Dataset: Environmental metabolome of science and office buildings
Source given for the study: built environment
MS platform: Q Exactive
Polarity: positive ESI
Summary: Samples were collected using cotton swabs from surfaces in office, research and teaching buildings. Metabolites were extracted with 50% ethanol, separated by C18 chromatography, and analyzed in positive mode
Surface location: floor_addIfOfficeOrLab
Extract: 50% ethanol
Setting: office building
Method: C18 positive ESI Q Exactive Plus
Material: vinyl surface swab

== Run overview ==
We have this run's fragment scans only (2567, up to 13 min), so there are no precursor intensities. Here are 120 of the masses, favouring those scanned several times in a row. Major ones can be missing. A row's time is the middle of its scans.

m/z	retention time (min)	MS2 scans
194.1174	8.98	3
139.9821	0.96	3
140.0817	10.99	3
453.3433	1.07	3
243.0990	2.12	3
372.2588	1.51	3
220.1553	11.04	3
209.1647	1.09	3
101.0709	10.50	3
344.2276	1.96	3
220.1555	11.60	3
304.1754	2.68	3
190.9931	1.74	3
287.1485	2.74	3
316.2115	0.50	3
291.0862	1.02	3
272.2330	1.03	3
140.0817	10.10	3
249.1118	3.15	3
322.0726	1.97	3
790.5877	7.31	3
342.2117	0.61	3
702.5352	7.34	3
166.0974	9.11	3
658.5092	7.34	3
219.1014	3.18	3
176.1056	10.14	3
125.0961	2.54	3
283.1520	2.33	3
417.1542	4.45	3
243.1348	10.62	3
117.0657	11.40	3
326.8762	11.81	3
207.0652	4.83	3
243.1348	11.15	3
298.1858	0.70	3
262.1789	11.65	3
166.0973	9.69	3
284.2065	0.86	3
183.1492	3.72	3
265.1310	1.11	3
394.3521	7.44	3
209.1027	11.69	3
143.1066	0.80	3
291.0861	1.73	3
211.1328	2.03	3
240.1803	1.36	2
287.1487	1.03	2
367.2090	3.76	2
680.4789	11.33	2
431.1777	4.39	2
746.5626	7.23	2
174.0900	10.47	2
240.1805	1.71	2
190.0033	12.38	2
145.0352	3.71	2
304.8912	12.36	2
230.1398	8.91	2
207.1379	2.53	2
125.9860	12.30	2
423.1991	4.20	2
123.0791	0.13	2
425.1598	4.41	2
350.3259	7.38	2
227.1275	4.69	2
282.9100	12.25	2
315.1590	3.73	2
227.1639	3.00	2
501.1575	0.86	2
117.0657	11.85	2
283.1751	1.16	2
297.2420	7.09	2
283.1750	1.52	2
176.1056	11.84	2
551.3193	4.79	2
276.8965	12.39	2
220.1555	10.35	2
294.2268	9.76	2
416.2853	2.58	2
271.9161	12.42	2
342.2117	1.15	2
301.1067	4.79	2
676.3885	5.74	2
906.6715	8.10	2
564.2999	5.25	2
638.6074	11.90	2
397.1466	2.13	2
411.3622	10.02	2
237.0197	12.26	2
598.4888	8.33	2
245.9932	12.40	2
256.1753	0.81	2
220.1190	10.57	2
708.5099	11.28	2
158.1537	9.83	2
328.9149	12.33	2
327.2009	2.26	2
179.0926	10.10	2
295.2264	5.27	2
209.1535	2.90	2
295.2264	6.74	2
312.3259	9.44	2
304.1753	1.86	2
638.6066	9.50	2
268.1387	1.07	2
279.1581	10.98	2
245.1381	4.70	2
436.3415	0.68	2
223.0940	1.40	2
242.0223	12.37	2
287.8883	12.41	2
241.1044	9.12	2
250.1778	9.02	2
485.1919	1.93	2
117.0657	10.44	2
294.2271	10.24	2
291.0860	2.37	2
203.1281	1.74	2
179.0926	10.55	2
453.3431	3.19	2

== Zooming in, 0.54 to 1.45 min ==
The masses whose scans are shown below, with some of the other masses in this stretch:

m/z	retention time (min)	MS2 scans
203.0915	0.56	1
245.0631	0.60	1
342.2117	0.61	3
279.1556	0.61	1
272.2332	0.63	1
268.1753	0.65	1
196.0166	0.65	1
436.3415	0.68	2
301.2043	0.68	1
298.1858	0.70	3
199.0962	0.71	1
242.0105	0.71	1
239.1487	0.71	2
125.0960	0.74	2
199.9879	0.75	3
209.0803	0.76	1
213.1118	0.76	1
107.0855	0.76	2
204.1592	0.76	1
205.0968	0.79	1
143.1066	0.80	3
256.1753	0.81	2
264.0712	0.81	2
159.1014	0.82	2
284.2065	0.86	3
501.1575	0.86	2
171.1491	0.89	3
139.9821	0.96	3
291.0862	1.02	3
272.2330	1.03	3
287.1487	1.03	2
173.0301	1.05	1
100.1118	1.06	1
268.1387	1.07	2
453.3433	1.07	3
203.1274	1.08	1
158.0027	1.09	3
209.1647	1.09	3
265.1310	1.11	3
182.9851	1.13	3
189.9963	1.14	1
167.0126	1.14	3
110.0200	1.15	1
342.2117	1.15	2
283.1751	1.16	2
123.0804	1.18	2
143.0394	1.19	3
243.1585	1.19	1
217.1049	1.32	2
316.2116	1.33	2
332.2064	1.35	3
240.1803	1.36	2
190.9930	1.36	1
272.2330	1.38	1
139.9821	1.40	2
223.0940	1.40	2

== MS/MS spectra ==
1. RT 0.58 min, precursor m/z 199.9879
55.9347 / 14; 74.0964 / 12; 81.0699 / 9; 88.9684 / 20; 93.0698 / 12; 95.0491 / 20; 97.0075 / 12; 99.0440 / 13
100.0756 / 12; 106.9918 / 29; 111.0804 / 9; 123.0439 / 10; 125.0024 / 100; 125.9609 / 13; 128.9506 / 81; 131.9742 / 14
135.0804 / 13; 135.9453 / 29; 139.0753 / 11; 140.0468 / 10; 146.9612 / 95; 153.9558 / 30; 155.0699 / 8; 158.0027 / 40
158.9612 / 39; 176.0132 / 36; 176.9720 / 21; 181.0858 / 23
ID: Reads as iron adduct ion (FeC5H8N2O3+). (p = 0.95)

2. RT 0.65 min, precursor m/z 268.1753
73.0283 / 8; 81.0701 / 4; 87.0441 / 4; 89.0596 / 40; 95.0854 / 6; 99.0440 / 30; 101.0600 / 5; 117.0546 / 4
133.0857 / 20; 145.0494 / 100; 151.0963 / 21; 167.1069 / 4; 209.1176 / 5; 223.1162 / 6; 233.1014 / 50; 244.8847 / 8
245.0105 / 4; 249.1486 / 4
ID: Ion C11H26NO6+, likely [M+NH4]+ of C11H22O6; structure open. (p = 0.75)

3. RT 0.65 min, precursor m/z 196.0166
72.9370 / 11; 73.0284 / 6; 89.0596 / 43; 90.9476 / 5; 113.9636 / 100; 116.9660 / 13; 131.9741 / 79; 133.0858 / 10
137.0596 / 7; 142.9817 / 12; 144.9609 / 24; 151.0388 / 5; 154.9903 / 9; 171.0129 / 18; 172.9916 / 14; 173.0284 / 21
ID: Reads as metal adduct ion. (p = 0.68)

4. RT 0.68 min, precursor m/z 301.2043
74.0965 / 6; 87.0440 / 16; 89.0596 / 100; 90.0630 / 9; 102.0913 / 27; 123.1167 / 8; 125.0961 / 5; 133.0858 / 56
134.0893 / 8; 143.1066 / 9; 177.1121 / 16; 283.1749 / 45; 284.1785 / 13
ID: Best ion formula, uncertain: C12H30NO7+. The selected precursor is its M+1 isotope peak. (p = 0.69)

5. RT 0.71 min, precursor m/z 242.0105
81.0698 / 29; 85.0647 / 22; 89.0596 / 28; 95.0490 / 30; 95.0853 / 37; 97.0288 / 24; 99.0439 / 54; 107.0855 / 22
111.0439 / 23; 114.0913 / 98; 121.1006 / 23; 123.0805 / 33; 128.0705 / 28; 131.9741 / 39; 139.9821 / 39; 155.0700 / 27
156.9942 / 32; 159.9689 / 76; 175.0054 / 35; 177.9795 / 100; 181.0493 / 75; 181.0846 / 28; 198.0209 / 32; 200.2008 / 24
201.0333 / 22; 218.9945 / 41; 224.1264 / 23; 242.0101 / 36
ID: Reads as iron adduct ion (FeC8H12NO4+). A better scan would help confirm this. (p = 0.78)

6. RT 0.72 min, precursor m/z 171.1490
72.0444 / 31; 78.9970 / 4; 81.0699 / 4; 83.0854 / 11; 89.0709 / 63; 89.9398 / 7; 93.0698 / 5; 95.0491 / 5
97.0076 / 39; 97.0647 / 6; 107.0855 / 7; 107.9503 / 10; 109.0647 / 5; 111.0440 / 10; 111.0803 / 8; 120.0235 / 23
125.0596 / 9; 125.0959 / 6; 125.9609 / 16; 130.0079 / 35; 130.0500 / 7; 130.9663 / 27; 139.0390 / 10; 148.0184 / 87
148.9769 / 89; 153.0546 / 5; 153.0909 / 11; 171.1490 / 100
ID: Best ion formula, uncertain: C9H19N2O+. A better scan would help confirm this. Much of the strong signal is not assigned to this ion.

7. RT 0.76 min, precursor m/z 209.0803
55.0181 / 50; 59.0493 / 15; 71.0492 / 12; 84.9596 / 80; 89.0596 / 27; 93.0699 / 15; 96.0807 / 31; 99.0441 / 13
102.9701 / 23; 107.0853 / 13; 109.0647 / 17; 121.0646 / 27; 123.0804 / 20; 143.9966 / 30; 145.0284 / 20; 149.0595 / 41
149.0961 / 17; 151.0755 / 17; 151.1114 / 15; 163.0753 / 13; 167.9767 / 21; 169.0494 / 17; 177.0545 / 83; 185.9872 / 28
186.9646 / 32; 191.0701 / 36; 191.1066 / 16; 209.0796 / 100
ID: Neutral losses: H2O to 191.0701, CH4O to 177.0545, C2H4O2 to 149.0595, C3H2O3 to 123.0804. Tentatively Sinapaldehyde, COc1cc(C=CC=O)cc(OC)c1O (C11H12O4, [M+H]+). (p = 0.55).
Candidates for C11H12O4 [M+H]+, with the chance of each:
- Sinapaldehyde, COc1cc(C=CC=O)cc(OC)c1O (0.55)
- not listed (0.45)

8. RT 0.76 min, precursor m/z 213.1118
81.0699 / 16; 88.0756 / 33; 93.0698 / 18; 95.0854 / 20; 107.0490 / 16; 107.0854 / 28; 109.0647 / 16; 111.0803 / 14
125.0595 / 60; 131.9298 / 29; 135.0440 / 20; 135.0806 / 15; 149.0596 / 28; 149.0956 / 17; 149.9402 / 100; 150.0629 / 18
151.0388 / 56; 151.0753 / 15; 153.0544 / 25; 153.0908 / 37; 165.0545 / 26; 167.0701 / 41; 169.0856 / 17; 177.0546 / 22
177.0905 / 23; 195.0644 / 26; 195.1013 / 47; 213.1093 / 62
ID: Neutral losses: H2O to 195.1013, 2 H2O to 177.0905, C2H6O to 167.0701, C2H4O2 to 153.0908. Small ions: 153.0908 C9H13O2+, 153.0544 C8H9O3+, 125.0595 C7H9O2+, 107.0854 C8H11+, 88.0756 C4H10NO+.

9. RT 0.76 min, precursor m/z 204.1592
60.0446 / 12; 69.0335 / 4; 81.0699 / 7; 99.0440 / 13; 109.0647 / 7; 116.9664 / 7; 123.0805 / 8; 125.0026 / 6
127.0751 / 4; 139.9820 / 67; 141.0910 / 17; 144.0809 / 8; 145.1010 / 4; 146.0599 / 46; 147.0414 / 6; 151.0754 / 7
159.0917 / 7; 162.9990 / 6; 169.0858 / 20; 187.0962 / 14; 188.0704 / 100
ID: Best ion formula, uncertain: C10H22NO3+. This spectrum alone may not be enough to confirm it. Much of the strong signal is not assigned to this ion.

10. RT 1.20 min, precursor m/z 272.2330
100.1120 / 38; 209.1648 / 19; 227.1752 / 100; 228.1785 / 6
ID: Neutral losses: C2H7N to 227.1752. Small ions: 100.1120 C6H14N+. Ranked ion formulas (unconfirmed): C14H30N3O2+, score 0.78. If right, neutral C14H29N3O2, [M+H]+.

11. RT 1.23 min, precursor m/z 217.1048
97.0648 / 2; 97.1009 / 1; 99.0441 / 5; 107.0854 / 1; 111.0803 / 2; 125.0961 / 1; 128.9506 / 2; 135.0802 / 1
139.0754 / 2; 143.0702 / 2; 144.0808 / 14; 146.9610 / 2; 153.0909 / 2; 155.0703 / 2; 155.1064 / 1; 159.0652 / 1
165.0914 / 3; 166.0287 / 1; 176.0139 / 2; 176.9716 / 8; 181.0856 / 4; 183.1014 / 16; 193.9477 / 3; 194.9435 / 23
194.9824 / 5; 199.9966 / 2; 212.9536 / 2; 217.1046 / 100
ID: Small ions: 159.0652 C7H11O4+, 155.1064 C9H15O2+, 143.0702 C7H11O3+, 107.0854 C8H11+, 97.1009 C7H13+.

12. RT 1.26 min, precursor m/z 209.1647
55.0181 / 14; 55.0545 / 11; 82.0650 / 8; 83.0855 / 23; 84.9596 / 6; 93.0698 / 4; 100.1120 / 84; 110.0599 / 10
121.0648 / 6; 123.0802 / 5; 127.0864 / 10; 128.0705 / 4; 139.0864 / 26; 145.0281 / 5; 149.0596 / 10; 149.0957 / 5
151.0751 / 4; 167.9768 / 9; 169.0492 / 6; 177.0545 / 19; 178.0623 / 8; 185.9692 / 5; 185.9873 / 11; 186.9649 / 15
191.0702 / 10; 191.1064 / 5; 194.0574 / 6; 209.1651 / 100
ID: Best ion formula, uncertain: C12H21N2O+. (p = 0.79)

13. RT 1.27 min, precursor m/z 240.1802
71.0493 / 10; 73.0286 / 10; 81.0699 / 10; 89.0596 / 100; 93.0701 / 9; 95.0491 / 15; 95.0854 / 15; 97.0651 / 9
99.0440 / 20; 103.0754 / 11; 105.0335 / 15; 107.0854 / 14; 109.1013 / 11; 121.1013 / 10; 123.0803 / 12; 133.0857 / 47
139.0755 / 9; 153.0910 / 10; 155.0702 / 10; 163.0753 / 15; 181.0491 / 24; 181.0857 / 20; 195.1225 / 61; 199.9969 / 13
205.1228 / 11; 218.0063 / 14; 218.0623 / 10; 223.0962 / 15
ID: Neutral losses: C2H7N to 195.1225. Ion C10H26NO5+, likely [M+NH4]+ of C10H22O5; structure open. A better scan would help confirm this. (p = 0.81)

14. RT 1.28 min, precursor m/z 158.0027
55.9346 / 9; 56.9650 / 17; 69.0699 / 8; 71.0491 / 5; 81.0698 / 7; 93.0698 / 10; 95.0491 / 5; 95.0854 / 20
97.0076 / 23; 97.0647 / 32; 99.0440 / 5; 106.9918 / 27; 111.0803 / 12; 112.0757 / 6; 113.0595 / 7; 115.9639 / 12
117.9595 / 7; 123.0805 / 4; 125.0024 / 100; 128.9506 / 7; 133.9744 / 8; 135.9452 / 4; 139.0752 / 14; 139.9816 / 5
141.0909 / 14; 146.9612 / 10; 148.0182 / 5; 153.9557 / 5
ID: No annotation.

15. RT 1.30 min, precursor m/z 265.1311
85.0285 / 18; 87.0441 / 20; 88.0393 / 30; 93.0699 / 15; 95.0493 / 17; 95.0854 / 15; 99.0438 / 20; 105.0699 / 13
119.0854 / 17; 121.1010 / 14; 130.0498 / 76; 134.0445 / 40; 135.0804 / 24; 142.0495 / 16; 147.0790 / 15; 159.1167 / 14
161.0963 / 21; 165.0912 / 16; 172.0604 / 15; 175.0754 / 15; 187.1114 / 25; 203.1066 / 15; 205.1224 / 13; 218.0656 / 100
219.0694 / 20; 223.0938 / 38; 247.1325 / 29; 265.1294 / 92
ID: Best ion formula, uncertain: C12H22KN2O2+. This ion alone may not settle the call. (p = 0.63)

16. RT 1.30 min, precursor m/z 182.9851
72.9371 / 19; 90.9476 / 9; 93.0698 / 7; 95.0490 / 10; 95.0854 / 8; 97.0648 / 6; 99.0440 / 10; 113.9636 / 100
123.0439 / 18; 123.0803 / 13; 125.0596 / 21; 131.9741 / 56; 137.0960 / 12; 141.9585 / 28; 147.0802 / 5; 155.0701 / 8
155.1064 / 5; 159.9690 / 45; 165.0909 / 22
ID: Reads as iron adduct ion (FeC5H7N2O2+). A better scan would help confirm this. (p = 0.92)

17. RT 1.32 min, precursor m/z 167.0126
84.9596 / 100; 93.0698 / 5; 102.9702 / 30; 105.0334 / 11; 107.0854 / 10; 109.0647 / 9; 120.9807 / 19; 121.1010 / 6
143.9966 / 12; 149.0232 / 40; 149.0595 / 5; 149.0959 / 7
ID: Reads as inorganic or metal-containing ion. A better scan would help confirm this. (p = 0.78)

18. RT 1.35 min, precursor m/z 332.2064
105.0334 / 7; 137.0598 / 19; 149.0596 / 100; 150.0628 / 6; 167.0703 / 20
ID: Ion C16H30NO6+, likely [M+NH4]+ of C16H26O6; structure open. A better scan would help confirm this. (p = 0.72)

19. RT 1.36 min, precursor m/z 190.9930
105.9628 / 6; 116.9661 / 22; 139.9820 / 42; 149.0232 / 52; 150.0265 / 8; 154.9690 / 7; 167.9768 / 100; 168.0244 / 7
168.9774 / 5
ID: Reads as inorganic or metal-containing ion. (p = 0.80)

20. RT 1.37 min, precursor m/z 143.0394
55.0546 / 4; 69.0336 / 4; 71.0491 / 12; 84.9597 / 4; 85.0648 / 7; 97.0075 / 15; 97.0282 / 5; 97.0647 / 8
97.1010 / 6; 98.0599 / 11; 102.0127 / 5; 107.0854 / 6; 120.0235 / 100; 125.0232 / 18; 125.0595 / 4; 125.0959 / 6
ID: Small ions: 98.0599 C5H8NO+, 97.0647 C6H9O+, 71.0491 C4H7O+.

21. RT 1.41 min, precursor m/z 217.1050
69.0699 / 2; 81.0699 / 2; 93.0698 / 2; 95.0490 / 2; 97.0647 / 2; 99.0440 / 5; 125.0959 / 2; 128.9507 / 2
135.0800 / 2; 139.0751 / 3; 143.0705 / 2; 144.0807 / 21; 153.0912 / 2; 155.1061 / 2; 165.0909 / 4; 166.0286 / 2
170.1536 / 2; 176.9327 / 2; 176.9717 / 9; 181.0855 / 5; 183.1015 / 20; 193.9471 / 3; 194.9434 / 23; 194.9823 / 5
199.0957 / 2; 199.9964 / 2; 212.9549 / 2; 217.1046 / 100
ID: Small ions: 155.1061 C9H15O2+, 125.0959 C8H13O+, 97.0647 C6H9O+, 95.0490 C6H7O+, 81.0699 C6H9+.

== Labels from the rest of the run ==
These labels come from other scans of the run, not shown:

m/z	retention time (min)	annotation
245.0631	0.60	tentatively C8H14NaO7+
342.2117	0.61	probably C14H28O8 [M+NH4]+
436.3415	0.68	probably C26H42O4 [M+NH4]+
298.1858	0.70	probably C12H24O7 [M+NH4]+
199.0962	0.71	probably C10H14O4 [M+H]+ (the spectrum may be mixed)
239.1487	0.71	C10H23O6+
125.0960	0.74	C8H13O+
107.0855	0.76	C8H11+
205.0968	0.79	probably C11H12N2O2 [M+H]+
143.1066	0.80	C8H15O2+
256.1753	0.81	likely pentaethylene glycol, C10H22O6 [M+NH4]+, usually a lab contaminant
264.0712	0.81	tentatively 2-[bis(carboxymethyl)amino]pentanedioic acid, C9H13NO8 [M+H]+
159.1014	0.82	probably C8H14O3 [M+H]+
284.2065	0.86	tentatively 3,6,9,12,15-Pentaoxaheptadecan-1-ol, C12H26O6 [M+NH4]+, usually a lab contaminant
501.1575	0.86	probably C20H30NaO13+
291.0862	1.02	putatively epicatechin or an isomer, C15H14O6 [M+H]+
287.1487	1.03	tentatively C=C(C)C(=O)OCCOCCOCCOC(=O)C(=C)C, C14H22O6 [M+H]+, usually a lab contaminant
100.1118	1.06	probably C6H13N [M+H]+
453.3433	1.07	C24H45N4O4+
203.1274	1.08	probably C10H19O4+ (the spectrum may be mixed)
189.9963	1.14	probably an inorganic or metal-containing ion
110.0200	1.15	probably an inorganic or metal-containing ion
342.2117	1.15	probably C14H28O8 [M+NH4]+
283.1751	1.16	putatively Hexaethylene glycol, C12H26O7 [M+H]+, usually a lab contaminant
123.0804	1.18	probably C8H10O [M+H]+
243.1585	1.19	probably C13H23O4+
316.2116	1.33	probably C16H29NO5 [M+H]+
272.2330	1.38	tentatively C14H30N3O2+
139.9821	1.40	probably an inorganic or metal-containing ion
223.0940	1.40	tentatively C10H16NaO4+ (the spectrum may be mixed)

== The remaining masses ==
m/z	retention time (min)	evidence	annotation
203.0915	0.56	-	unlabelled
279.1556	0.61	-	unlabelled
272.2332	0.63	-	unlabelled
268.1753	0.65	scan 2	probably C11H22O6 [M+NH4]+
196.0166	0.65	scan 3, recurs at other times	probably a metal adduct ion (perhaps background, or a peak's tail)
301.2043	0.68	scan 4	perhaps an isotope peak of C12H30NO7+
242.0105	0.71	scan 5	probably an iron adduct ion
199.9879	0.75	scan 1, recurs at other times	probably an iron adduct ion (perhaps background, or a peak's tail)
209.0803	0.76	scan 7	tentatively Sinapaldehyde, C11H12O4 [M+H]+
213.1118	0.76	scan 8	unlabelled
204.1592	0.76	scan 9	tentatively C10H22NO3+ (the spectrum may be mixed)
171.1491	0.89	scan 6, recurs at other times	tentatively C9H19N2O+ (the spectrum may be mixed) (perhaps background, or a peak's tail)
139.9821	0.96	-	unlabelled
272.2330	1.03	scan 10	unlabelled
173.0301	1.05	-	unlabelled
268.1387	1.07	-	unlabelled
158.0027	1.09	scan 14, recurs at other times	unlabelled (perhaps background, or a peak's tail)
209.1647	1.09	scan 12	tentatively C12H21N2O+
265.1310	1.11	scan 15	tentatively C12H22KN2O2+
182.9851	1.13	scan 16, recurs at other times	probably an iron adduct ion (perhaps background, or a peak's tail)
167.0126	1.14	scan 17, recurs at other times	probably an inorganic or metal-containing ion (perhaps background, or a peak's tail)
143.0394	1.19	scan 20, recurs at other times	unlabelled (perhaps background, or a peak's tail)
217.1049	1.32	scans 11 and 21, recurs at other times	unlabelled (perhaps background, or a peak's tail)
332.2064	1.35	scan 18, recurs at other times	probably C16H26O6 [M+NH4]+ (perhaps background, or a peak's tail)
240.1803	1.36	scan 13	probably C10H22O5 [M+NH4]+
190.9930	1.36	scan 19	probably an inorganic or metal-containing ion